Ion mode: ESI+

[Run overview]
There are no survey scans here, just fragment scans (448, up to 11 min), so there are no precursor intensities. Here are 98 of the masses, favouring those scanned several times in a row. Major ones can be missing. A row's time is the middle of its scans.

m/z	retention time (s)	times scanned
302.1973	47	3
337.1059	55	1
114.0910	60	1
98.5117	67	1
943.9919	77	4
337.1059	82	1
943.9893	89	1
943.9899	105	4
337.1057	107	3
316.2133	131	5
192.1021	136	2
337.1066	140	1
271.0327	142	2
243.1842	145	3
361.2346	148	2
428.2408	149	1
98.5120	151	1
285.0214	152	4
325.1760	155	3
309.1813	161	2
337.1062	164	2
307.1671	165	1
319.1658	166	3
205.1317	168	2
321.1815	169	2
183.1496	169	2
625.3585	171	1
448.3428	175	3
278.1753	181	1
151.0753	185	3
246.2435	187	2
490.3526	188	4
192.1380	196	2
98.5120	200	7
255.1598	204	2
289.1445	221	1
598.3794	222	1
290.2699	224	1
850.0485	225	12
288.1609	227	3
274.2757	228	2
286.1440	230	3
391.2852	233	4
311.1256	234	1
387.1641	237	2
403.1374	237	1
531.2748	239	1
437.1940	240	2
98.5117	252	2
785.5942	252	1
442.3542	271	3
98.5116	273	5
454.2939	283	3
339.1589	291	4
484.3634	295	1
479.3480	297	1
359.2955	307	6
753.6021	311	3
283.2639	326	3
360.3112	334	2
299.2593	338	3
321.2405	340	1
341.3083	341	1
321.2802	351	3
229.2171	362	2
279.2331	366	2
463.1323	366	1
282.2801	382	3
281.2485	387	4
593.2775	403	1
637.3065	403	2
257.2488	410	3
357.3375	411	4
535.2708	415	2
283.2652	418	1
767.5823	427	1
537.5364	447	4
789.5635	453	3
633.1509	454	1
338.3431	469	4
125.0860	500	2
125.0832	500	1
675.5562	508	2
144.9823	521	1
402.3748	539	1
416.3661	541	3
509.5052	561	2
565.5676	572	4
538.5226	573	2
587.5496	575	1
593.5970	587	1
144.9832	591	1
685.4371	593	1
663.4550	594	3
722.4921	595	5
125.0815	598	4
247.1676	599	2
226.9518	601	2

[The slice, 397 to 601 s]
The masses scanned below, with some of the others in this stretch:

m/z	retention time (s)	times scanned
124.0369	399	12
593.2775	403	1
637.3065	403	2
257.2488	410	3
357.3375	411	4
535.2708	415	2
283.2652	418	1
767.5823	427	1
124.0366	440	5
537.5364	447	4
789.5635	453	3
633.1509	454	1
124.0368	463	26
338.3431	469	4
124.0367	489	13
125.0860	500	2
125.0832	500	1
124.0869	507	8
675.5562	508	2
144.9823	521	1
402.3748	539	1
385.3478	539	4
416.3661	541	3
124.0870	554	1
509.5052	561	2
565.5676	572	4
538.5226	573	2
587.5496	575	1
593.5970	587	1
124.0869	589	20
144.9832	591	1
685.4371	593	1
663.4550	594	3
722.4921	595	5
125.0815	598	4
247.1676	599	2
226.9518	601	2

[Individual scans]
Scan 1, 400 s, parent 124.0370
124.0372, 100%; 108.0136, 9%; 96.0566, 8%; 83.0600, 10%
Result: Tentative composition C4H7NNaO2+. This scan alone may not settle the call.

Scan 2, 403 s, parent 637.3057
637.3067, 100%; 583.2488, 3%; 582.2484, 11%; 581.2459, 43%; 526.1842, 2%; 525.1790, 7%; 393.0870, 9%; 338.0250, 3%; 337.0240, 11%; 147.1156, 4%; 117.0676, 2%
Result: Tentative composition C33H51O8P2+.
Chance of each structure for C33H50O8P2 [M+H]+: CC(C)(C)c1ccc(OP2(=O)OCC3(CO2)COP(=O)(Oc2ccc(C(C)(C)C)cc2C(C)(C)C)OC3)c(C(C)(C)C)c1 47% | not listed 53%
Fragment ions: 637.3067 = precursor | 581.2459 = C29H43O8P2+ loss of C4H8 | 525.1790 = C25H35O8P2+ | 393.0870 = C15H23O8P2+ | 147.1156 = C11H15+

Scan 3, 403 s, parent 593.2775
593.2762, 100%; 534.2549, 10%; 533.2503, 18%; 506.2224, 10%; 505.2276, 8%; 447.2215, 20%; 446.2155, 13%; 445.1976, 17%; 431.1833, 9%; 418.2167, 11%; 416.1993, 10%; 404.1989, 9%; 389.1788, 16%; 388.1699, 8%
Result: Tentative composition C35H37N4O5+. This scan alone may not settle the call.
Fragment ions: 593.2762 = precursor | 505.2276 = C33H31NO4+• | 447.2215 = C31H29NO2+• | 445.1976 = C28H29O5+ | 418.2167 = C30H28NO+ | 389.1788 = C19H25N4O5+ | 388.1699 = C28H22NO+

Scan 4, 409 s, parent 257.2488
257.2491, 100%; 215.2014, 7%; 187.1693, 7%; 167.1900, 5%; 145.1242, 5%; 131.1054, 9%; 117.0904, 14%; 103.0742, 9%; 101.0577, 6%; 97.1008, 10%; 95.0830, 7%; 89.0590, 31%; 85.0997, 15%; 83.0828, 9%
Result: Composition C16H33O2+; not identified further.

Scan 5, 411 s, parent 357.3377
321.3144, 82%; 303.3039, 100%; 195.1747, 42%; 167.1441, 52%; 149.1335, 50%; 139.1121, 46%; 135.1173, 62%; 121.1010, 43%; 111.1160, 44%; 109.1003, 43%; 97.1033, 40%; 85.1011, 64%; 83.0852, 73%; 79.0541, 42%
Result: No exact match. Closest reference: 16-hydroxypalmitic acid, O=C(O)CCCCCCCCCCCCCCCO ([M+H]+ 273.2424), shifted by +84.0939 (+C6H12). Likely C22H44O3, observed as [M+H]+. The scaffold is a hypothesis.
Fragment ions: 321.3144 = C22H41O+ loss of 2 H2O | 303.3039 = C22H39+ loss of 3 H2O | 195.1747 = C13H23O+ | 139.1121 = C9H15O+ | 135.1173 = C10H15+ | 121.1010 = C9H13+ | 111.1160 = C8H15+ | 109.1003 = C8H13+ | 85.1011 = C6H13+ | 83.0852 = C6H11+ | 79.0541 = C6H7+

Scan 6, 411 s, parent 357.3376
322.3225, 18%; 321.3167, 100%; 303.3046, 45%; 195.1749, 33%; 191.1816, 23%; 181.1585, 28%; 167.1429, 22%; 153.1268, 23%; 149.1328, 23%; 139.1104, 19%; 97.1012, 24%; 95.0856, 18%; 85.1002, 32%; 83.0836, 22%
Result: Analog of FA 22:1; mass difference +18.0106, +H2O. Ion formula C22H45O3+. Treat the relationship as a lead only.
Fragment ions: 321.3167 = C22H41O+ loss of 2 H2O | 303.3046 = C22H39+ loss of 3 H2O | 195.1749 = C13H23O+ | 181.1585 = C12H21O+ | 167.1429 = C11H19O+ | 153.1268 = C10H17O+ | 149.1328 = C11H17+ | 97.1012 = C7H13+ | 95.0856 = C7H11+ | 85.1002 = C6H13+

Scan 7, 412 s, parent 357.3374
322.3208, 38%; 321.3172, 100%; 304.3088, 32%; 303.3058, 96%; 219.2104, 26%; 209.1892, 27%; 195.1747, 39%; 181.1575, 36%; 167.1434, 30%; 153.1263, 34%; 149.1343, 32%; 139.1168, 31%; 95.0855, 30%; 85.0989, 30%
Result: Composition C22H45O3+; not identified further. This ion alone may not settle the call.

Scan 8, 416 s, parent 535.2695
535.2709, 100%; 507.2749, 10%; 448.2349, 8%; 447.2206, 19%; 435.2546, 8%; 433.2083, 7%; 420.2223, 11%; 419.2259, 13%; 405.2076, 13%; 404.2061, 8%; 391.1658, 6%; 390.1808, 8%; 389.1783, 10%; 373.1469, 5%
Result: Losses from the precursor: CO to 507.2749.

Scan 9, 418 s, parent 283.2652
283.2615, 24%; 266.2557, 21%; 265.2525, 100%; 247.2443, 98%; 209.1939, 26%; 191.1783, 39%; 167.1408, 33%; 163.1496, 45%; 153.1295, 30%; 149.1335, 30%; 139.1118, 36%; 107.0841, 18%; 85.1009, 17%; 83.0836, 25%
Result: Composition C18H35O2+; not identified further. This scan alone may not settle the call.

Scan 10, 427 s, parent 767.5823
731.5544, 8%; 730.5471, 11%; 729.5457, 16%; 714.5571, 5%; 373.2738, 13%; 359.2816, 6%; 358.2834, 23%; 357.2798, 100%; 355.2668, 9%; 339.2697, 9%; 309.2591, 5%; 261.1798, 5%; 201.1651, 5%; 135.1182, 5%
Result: Tentative composition C48H79O7+. This ion alone may not settle the call.
Fragment ions: 373.2738 = C24H37O3+ | 357.2798 = C24H37O2+ | 339.2697 = C24H35O+ | 309.2591 = C23H33+

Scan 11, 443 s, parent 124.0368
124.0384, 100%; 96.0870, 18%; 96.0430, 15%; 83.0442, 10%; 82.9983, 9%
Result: Tentative composition C4H7NNaO2+. This scan alone may not settle the call.

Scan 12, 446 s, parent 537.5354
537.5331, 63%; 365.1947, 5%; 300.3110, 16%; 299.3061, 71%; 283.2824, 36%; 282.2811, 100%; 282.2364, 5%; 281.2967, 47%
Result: Composition C34H69N2O2+; not identified further. This scan alone may not settle the call.

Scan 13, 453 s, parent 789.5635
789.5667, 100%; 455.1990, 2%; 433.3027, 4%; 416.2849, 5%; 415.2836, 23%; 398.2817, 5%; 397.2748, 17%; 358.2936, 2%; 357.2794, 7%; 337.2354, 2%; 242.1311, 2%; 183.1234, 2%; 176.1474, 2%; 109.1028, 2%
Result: Tentative composition C48H78NaO7+.
Chance of each structure for C48H78O7 [M+Na]+: CC(CCC(=O)OC1CCC2(C)C(C1)CC(O)C1C2CCC2(C)C(C(C)CCC(=O)O)CCC12)C1CCC2C3C(O)CC4CC(O)CCC4(C)C3CCC12C 15% | CC(CCC(=O)O)C1CCC2C3C(O)CC4CC(OC(=O)CCC(C)C5CCC6C7CCC8CC(O)CCC8(C)C7CC(O)C56C)CCC4(C)C3CCC12C 6% | CC(CCC(=O)OC1CCC2(C)C(CCC3C2CC(O)C2(C)C(C(C)CCC(=O)O)CCC32)C1)C1CCC2C3CCC4CC(O)CCC4(C)C3CC(O)C12C 3% | not listed 76%
Fragment ions: 789.5667 = precursor | 398.2817 = C26H38O3+• | 397.2748 = C26H37O3+ | 357.2794 = C24H37O2+

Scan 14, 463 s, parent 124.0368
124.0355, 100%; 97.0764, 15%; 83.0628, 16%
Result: Tentative composition C4H7NNaO2+. This scan alone may not settle the call.

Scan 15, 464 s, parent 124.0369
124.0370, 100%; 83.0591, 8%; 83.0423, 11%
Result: Tentative composition C4H7NNaO2+. This scan alone may not settle the call.

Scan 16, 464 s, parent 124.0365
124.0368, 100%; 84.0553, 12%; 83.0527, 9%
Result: Tentative composition C4H7NNaO2+. This scan alone may not settle the call.

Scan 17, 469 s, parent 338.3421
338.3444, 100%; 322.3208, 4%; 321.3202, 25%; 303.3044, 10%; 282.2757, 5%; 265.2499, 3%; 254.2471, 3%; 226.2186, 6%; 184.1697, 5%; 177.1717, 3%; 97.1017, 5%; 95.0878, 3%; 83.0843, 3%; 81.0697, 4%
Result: Losses from the precursor: H2O + NH3 to 303.3044. Small ions: 97.1017 C7H13+, 83.0843 C6H11+, 81.0697 C6H9+.

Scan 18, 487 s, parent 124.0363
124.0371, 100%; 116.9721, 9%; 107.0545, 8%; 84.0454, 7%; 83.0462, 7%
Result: Tentative composition C4H7NNaO2+. This scan alone may not settle the call.

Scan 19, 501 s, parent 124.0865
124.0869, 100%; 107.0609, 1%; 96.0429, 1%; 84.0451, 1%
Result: C6H10N3+; most likely C6H9N3 as [M+H]+. No structure assigned.

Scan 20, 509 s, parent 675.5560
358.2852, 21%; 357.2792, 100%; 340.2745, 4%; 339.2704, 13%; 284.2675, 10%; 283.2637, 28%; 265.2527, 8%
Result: C42H75O6+; most likely C42H74O6 as [M+H]+. No structure assigned. Likely class: Steroids and steroid derivatives.
Chance of each structure for C42H74O6 [M+H]+: CCCCCCC(O)CCCCCCCCCCC(=O)OC1CCC2(C)C(CCC3C2CC(O)C2(C)C(C(C)CCC(=O)O)CCC32)C1 (in silico) 8% | CCCCCCC(O)CCCCCCCCCCC(=O)OC1CCC2(C)C(C1)CC(O)C1C2CCC2(C)C(C(C)CCC(=O)O)CCC12 (in silico) 6% | not listed 86%
Fragment ions: 357.2792 = C24H37O2+ | 283.2637 = C18H35O2+ | 265.2527 = C18H33O+

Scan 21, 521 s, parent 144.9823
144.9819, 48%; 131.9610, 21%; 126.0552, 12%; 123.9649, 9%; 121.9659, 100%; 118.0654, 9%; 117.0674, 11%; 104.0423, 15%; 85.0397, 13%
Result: Likely inorganic or metal-containing ion.

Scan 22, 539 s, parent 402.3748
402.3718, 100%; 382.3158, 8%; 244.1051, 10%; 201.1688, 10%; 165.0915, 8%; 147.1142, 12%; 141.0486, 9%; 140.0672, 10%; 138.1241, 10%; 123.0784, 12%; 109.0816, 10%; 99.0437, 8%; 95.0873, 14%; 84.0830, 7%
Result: Composition C27H48NO+; not identified further. This scan alone may not settle the call.

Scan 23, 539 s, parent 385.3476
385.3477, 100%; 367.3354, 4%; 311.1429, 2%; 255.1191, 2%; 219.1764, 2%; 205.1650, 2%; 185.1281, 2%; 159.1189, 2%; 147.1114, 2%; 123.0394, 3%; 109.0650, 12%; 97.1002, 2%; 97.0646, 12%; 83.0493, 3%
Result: Composition C27H45O+; not identified further. Likely class: Steroids and steroid derivatives.
Fragment ions: 385.3477 = precursor | 367.3354 = C27H43+ loss of H2O | 109.0650 = C7H9O+ | 97.1002 = C7H13+ | 97.0646 = C6H9O+ | 83.0493 = C5H7O+

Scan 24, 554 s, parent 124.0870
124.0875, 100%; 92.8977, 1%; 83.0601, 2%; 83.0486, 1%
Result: Composition C6H10N3+; not identified further.
Fragment ions: 124.0875 = precursor | 83.0601 = C4H7N2+ loss of C2H3N

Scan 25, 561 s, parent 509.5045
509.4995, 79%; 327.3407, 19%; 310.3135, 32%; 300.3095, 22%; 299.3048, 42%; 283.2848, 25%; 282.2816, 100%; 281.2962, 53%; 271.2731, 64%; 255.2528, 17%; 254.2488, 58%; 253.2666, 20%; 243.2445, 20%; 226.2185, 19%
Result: Composition C32H65N2O2+; not identified further. This scan alone may not settle the call.

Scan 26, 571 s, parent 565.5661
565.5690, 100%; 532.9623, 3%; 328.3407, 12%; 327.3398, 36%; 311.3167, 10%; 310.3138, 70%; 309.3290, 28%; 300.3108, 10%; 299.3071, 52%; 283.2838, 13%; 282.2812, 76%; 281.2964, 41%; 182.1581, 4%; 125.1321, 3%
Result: Tentative composition C36H73N2O2+. This spectrum alone may not be enough to confirm it.

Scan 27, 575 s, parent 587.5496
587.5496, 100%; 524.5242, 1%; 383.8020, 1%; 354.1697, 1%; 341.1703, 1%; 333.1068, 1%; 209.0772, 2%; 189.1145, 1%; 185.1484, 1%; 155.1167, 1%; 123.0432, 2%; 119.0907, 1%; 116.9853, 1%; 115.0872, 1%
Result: Composition C36H72N2NaO2+; not identified further. This ion alone may not settle the call.

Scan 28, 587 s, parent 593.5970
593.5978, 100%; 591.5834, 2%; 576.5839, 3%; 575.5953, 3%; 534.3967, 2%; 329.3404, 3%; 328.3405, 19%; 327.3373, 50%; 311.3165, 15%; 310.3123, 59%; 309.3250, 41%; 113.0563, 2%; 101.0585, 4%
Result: [M+H]+ of C38H76N2O2; probably CCCCCCCCCCCCCCCCCC(=O)NCCNC(=O)CCCCCCCCCCCCCCCCC or a near isomer. Likely class: Fatty Acyls.
Fragment ions: 593.5978 = precursor | 327.3373 = C20H43N2O+ | 310.3123 = C20H40NO+ | 309.3250 = C20H41N2+ | 101.0585 = C5H9O2+

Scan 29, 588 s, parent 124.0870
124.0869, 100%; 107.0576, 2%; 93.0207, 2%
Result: Composition C6H10N3+; not identified further. This scan alone may not settle the call.

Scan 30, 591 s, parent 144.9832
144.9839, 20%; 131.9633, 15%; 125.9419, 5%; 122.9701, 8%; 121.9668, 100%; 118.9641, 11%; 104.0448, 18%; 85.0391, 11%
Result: Tentative composition C5H2N2NaS+. This spectrum alone may not be enough to confirm it. Much of the strong signal is not assigned to this ion.

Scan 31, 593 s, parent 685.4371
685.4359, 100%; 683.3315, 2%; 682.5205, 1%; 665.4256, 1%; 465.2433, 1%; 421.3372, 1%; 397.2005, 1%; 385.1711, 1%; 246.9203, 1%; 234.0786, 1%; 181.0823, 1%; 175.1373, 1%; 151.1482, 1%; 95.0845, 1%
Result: Composition C42H63NaO4P+; not identified further. This ion alone may not settle the call.

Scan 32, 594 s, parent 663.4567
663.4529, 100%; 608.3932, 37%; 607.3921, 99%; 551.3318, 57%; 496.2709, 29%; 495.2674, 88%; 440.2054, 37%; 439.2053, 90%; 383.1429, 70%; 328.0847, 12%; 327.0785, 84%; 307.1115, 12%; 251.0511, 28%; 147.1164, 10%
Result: Formula C42H63O4P, ion [M+H]+. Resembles Tris(2,4-di-tert-butylphenyl)phosphate (C(C)(C)(C)c1ccc(OP(=O)(Oc2ccc(C(C)(C)C)cc2C(C)(C)C)Oc2ccc(C(C)(C)C)cc2C(C)(C)C)c(C(C)(C)C)c1) but not peak for peak; possibly an isomer.
Fragment ions: 663.4529 = precursor | 607.3921 = C38H56O4P+ loss of C4H8 | 495.2674 = C30H40O4P+ | 439.2053 = C26H32O4P+ | 383.1429 = C22H24O4P+

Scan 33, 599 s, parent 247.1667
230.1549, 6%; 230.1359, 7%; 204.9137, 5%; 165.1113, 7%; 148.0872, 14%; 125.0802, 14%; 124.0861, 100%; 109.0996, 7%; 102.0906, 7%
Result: Composition C12H19N6+; not identified further.
Fragment ions: 148.0872 = C8H10N3+ loss of C4H9N3 | 124.0861 = C6H10N3+

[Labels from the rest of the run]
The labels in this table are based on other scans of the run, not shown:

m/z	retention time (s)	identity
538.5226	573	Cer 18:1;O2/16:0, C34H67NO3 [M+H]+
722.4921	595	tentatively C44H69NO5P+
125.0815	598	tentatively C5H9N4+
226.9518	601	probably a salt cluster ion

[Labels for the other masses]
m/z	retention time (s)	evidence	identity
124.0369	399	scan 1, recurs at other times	tentatively C4H7NNaO2+ (perhaps background, or a peak's tail)
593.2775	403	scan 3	tentatively C35H37N4O5+
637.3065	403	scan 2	tentatively C33H51O8P2+
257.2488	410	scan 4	probably C16H33O2+
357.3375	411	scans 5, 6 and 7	probably C22H44O3 [M+H]+
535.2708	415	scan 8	unknown
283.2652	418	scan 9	probably C18H35O2+
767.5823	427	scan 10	tentatively C48H79O7+
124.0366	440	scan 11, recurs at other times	tentatively C4H7NNaO2+ (perhaps background, or a peak's tail)
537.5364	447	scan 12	probably C34H69N2O2+
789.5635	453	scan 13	tentatively C48H78NaO7+
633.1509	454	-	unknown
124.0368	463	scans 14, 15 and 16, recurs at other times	tentatively C4H7NNaO2+ (perhaps background, or a peak's tail)
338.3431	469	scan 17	unknown
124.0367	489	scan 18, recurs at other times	tentatively C4H7NNaO2+ (perhaps background, or a peak's tail)
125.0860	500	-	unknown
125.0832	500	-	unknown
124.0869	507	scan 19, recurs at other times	probably C6H9N3 [M+H]+ (perhaps background, or a peak's tail)
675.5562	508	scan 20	probably C42H74O6 [M+H]+
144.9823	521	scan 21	probably an inorganic or metal-containing ion
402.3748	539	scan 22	probably C27H48NO+
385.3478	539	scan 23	C27H45O+
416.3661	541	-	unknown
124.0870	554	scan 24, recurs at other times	C6H10N3+ (perhaps background, or a peak's tail)
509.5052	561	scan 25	probably C32H65N2O2+
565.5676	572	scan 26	tentatively C36H73N2O2+
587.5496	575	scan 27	probably C36H72N2NaO2+
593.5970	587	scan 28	likely CCCCCCCCCCCCCCCCCC(=O)NCCNC(=O)CCCCCCCCCCCCCCCCC or an isomer, C38H76N2O2 [M+H]+, usually a lab contaminant
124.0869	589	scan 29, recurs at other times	probably C6H10N3+ (perhaps background, or a peak's tail)
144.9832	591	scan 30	tentatively C5H2N2NaS+ (the spectrum may be mixed)
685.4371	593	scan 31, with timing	probably [M+Na]+ of the molecule that gives 663.4550 (tentatively Tris(2,4-di-tert-butylphenyl)phosphate or an isomer), usually a lab contaminant
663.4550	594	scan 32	tentatively Tris(2,4-di-tert-butylphenyl)phosphate or an isomer, C42H63O4P [M+H]+, usually a lab contaminant
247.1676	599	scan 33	C12H19N6+

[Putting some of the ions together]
- At 594 s, 2 masses probably come from one molecule, tentatively Tris(2,4-di-tert-butylphenyl)phosphate or an isomer (C42H63O4P), usually a lab contaminant: 663.4550 [M+H]+ and 685.4371 [M+Na]+.